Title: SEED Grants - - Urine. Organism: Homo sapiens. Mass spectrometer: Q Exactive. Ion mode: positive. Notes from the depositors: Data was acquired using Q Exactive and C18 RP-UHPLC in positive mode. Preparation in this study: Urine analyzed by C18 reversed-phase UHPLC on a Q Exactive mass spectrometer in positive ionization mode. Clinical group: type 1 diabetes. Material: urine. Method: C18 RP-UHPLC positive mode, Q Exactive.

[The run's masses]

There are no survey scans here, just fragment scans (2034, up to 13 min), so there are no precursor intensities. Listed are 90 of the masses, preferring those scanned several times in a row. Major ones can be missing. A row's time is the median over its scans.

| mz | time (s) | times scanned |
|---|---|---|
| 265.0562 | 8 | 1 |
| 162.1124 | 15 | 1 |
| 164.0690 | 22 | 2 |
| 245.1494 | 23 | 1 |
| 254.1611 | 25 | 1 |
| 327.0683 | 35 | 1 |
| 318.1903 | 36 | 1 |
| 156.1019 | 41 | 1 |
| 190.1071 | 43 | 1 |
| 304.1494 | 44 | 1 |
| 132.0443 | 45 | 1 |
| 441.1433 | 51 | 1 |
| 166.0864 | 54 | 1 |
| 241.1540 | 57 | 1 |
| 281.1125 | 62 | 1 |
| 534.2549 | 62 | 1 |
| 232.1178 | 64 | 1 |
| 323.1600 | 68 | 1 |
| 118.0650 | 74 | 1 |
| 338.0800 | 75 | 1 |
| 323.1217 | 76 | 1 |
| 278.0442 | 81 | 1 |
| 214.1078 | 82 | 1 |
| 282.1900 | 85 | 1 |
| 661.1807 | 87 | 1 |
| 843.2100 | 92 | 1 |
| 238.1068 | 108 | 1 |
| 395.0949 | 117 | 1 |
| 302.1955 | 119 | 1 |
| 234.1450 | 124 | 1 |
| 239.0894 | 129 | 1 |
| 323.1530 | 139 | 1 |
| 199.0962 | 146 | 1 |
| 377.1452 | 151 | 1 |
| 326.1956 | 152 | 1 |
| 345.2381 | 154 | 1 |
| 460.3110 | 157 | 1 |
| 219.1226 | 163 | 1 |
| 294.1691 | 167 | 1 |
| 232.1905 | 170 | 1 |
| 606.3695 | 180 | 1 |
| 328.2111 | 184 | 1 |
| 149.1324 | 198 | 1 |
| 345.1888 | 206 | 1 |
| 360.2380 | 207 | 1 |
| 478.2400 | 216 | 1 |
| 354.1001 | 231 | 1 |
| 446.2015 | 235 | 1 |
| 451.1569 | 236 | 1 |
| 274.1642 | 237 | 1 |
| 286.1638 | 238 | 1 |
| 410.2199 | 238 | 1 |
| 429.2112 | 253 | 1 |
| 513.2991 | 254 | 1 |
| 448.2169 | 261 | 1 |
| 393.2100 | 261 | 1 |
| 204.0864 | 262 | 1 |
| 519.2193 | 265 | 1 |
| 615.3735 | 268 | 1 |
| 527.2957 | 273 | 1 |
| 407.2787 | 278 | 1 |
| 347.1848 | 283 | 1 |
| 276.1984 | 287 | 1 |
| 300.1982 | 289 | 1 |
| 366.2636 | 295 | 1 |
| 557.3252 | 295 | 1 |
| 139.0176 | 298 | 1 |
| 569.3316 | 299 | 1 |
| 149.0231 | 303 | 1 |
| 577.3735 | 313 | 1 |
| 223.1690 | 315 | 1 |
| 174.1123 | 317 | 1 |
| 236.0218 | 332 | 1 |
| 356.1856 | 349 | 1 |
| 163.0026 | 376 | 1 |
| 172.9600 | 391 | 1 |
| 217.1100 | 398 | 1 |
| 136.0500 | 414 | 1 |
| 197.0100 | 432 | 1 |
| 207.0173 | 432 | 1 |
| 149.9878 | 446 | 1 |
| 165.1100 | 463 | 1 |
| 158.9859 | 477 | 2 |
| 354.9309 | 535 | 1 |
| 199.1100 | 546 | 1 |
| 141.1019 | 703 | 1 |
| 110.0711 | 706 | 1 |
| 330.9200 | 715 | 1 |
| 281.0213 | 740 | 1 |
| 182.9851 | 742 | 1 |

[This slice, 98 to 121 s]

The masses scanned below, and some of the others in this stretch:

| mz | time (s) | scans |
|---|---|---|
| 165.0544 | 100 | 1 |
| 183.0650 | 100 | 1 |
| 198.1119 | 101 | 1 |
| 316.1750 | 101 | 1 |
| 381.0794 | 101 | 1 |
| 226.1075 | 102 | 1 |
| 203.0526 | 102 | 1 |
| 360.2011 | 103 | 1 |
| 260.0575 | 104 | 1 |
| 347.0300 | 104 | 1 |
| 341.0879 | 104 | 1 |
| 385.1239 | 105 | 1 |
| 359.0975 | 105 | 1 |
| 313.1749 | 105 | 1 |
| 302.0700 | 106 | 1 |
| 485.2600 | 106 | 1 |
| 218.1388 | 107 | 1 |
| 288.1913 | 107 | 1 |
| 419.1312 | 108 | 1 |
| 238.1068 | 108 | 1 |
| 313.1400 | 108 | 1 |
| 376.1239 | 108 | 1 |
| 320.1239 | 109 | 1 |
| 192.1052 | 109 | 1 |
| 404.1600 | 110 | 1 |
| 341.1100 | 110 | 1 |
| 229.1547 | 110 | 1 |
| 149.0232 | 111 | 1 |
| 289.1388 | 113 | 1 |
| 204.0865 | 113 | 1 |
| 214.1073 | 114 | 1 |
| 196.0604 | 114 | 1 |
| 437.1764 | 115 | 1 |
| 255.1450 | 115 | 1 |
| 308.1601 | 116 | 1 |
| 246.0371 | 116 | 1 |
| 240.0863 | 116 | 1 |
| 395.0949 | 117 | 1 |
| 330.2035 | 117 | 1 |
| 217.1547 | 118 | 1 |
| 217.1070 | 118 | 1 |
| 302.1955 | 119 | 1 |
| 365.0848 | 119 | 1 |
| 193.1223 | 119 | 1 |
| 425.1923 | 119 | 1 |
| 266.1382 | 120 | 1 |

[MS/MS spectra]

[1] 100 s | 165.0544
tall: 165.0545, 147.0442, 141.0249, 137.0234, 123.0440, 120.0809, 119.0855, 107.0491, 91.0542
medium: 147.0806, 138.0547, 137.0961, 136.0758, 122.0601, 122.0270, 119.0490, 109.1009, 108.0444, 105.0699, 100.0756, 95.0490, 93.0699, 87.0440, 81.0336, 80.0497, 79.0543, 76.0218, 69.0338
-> Losses from the precursor: H2O to 147.0442, C2H4 to 137.0234, C2H2O to 123.0440, C2H2O3 to 91.0542. Small ions: 123.0440 C7H7O2+, 107.0491 C7H7O+, 93.0699 C7H9+, 91.0542 C7H7+, 79.0543 C6H7+.

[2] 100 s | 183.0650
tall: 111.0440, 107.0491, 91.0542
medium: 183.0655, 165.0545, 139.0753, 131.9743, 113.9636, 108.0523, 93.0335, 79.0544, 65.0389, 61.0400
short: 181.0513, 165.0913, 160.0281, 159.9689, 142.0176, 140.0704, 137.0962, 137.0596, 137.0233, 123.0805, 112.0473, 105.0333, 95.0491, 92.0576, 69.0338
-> Composition C9H11O4+; not identified further. Estimated probability 1.00.

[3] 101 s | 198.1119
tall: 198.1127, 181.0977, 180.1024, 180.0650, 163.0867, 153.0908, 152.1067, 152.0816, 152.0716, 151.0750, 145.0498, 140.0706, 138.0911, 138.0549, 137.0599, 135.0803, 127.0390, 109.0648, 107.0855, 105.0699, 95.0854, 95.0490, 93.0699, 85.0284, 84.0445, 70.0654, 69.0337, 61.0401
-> Losses from the precursor: H2O to 180.1024, CH3NO to 153.0908, CH2O2 to 152.1067, C2H4O2 to 138.0911. Small ions: 152.0816 C7H10N3O+, 140.0706 C7H10NO2+, 135.0803 C9H11O+, 85.0284 C4H5O2+, 84.0445 C4H6NO+.

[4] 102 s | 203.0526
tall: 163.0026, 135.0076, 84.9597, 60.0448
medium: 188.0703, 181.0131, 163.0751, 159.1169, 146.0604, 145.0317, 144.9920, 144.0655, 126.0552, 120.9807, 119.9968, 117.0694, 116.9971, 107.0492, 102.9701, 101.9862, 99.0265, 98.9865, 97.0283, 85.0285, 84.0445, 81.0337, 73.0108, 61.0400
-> Ion formula probably C6H12NaO6+. Another ion of the same compound would help confirm this. Some main peaks are unassigned, so the spectrum may be mixed.

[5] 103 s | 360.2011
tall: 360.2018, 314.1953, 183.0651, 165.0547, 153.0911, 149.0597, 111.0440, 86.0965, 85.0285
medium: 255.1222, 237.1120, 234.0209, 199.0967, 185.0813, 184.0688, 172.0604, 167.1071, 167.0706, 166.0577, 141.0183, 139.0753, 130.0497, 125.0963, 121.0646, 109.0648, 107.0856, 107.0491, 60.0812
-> Peaks explained: 149.0597 C9H9O2+, 86.0965 C5H12N+, 85.0285 C4H5O2+. Composition C17H30NO7+; not identified further. Estimated probability 1.00. Likely class: Fatty Acyls.

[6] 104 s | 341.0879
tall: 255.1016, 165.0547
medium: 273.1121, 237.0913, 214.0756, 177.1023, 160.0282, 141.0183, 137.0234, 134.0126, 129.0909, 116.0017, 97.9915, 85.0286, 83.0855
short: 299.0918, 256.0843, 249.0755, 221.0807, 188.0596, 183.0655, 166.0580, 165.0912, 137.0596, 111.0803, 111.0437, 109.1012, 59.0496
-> Ion formula probably C15H17O9+. Another ion of the same compound would help confirm this. Estimated probability 0.59.

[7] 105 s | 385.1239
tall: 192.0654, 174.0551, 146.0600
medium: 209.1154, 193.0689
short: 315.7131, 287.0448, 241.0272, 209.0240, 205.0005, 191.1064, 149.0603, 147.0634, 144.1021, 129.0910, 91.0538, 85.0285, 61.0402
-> Likely formula C16H17NO9 ([M+NH4]+, ion C16H21N2O9+). Estimated probability 0.90. Likely class: Organooxygen compounds.

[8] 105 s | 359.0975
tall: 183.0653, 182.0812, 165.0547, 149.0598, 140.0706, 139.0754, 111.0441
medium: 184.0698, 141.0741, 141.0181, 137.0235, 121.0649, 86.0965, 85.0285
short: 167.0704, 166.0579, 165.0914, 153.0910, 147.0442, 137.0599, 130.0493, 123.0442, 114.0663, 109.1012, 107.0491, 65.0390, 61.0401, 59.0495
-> Losses from the precursor: C6H8O6 to 183.0653. Small ions: 140.0706 C7H10NO2+, 121.0649 C8H9O+, 111.0441 C6H7O2+, 86.0965 C5H12N+, 85.0285 C4H5O2+. Ranked ion formulas (unconfirmed): C16H15N4O6+ 0.32.

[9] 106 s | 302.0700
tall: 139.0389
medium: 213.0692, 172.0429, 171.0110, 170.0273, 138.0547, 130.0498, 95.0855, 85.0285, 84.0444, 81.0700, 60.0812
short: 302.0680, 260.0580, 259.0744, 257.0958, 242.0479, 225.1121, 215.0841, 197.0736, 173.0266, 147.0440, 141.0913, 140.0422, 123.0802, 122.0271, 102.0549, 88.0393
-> Losses from the precursor: C5H8O4 to 170.0273. Small ions: 139.0389 C7H7O3+, 138.0547 C7H8NO2+, 130.0498 C5H8NO3+, 85.0285 C4H5O2+, 60.0812 C3H10N+. Ranked ion formulas (unconfirmed): C12H16NO6S+ 0.28.

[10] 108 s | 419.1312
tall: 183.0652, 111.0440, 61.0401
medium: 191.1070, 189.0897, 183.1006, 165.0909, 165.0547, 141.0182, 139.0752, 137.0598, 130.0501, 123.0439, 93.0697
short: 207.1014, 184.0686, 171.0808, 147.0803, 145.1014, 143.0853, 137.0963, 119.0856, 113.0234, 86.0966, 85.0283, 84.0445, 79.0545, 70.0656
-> Small ions: 141.0182 C6H5O4+, 130.0501 C5H8NO3+, 123.0439 C7H7O2+, 111.0440 C6H7O2+, 93.0697 C7H9+.

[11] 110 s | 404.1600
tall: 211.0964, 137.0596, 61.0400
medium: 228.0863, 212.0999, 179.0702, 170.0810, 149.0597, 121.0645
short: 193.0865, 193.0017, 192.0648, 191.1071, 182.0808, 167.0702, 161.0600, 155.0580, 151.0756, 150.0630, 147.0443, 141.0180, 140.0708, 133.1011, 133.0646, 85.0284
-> Ranked ion formulas (unconfirmed): C23H22N3O4+ 0.71. Top candidate: [M+H]+ of C23H21N3O4. Assuming C23H22N3O4+: assigned product ions: 211.0964 C11H15O4+, 179.0702 C10H11O3+, 170.0810 C8H12NO3+, 149.0597 C9H9O2+, 137.0596 C8H9O2+, 121.0645 C8H9O+.

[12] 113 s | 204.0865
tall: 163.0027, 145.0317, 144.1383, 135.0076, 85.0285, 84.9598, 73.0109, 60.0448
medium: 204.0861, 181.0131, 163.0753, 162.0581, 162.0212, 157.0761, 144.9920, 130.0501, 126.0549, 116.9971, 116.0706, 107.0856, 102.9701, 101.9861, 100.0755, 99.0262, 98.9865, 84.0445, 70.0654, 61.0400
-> Ion formula probably C8H14NO5+. Some main peaks are unassigned, so the spectrum may be mixed.

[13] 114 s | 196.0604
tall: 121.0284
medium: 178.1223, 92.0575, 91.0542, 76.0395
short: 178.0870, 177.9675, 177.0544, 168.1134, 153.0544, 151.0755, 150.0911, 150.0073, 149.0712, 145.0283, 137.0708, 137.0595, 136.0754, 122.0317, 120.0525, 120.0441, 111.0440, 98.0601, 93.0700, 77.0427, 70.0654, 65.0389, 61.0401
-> Losses from the precursor: C2H5NO2 to 121.0284. Ion formula probably C9H10NO4+. Estimated probability 0.78.

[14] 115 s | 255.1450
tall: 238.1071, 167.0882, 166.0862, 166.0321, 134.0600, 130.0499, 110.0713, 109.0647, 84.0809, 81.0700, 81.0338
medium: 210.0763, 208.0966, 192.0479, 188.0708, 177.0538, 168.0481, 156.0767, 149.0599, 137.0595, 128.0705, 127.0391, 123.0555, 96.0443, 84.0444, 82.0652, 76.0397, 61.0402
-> Small ions: 130.0499 C5H8NO3+, 110.0713 C5H8N3+, 109.0647 C7H9O+, 84.0809 C5H10N+, 81.0700 C6H9+.

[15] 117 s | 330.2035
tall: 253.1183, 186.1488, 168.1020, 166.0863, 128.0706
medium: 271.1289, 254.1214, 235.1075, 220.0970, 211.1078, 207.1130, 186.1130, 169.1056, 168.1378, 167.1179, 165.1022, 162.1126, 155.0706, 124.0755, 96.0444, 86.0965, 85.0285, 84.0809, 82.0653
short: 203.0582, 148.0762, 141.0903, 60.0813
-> Assigned ions: 253.1183 C12H17N2O4+, 168.1020 C9H14NO2+, 166.0863 C9H12NO2+, 128.0706 C6H10NO2+. Likely formula C15H27N3O5 ([M+H]+, ion C15H28N3O5+). Estimated probability 0.76.

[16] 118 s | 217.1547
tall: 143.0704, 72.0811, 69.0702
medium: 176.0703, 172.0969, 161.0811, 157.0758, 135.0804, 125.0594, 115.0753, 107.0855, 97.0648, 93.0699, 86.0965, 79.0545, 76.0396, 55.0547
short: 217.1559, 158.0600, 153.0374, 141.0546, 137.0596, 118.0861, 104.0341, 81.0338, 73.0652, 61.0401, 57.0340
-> Losses from the precursor: C2H7N to 172.0969. Assigned ions: 143.0704 C7H11O3+, 97.0648 C6H9O+, 72.0811 C4H10N+, 69.0702 C5H9+. Ion formula probably C10H21N2O3+. Estimated probability 0.63. Likely class: Carboxylic acids and derivatives.
Chance of each structure for C10H20N2O3 [M+H]+:
- Valylvaline, CC(C)C(N)C(=O)NC(C(=O)O)C(C)C, p=0.14
- something else, p=0.86

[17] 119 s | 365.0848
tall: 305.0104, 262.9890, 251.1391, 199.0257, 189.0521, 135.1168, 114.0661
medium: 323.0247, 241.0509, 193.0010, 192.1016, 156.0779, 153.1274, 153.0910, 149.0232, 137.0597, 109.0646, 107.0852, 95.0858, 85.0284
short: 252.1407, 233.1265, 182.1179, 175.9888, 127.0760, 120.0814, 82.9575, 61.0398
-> Losses from the precursor: C6H8O6 to 189.0521. Ion formula probably C15H18NaO9+. Another ion of the same compound would help confirm this.

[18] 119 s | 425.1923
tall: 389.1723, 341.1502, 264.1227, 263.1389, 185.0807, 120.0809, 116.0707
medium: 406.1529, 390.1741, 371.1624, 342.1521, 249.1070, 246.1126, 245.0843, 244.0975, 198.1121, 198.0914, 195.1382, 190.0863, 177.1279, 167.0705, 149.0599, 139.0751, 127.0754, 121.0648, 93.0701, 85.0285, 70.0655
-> Losses from the precursor: 2 H2O to 389.1723, C6H10O5 to 263.1389. Small ions: 121.0648 C8H9O+, 120.0809 C8H10N+, 116.0707 C5H10NO2+, 85.0285 C4H5O2+, 70.0655 C4H8N+.

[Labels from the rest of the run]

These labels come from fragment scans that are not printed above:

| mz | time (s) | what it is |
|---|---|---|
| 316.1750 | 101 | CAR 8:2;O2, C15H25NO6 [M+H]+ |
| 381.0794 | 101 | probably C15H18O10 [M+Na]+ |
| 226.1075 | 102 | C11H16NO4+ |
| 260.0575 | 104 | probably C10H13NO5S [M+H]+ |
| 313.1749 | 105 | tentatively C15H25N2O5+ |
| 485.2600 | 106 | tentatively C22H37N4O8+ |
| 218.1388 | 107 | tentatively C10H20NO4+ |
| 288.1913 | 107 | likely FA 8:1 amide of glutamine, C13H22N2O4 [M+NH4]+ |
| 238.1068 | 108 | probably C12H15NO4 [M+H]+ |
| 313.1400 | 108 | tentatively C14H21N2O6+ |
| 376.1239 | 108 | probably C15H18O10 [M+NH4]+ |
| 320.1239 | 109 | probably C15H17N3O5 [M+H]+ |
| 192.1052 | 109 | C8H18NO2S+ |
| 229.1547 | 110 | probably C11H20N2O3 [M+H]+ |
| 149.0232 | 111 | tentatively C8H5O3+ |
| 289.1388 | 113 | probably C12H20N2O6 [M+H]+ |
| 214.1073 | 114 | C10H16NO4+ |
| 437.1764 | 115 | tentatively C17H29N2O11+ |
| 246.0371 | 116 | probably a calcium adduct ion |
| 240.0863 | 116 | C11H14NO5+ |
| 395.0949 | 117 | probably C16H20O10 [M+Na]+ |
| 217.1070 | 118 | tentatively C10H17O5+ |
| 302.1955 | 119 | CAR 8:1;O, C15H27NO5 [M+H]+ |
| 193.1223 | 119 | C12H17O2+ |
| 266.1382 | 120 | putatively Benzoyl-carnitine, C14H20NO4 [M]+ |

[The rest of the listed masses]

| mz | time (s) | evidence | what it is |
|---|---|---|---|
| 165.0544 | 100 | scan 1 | unlabelled |
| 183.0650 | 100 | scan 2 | C9H11O4+ |
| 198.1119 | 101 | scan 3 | unlabelled |
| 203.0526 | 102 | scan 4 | tentatively C6H12NaO6+ (the spectrum may be mixed) |
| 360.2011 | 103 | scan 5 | C17H30NO7+ |
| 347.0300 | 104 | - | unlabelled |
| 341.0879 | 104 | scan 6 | tentatively C15H17O9+ |
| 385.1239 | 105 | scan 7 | probably C16H17NO9 [M+NH4]+ |
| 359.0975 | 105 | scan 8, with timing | probably [M+H]+ of the molecule that gives 376.1239 (C15H18O10) |
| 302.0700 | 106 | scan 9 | unlabelled |
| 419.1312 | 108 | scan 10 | unlabelled |
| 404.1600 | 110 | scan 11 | unlabelled |
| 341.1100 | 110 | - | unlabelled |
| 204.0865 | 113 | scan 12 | tentatively C8H14NO5+ (the spectrum may be mixed) |
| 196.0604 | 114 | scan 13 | tentatively C9H10NO4+ |
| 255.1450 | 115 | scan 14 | unlabelled |
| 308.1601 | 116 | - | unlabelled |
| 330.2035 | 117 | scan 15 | probably C15H27N3O5 [M+H]+ |
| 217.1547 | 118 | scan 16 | tentatively C10H21N2O3+ |
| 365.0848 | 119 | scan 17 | tentatively C15H18NaO9+ |
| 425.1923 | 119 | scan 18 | unlabelled |

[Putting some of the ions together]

- At 108 s, 2 masses probably come from one molecule, C15H18O10: 376.1239 [M+NH4]+ and 359.0975 [M+H]+.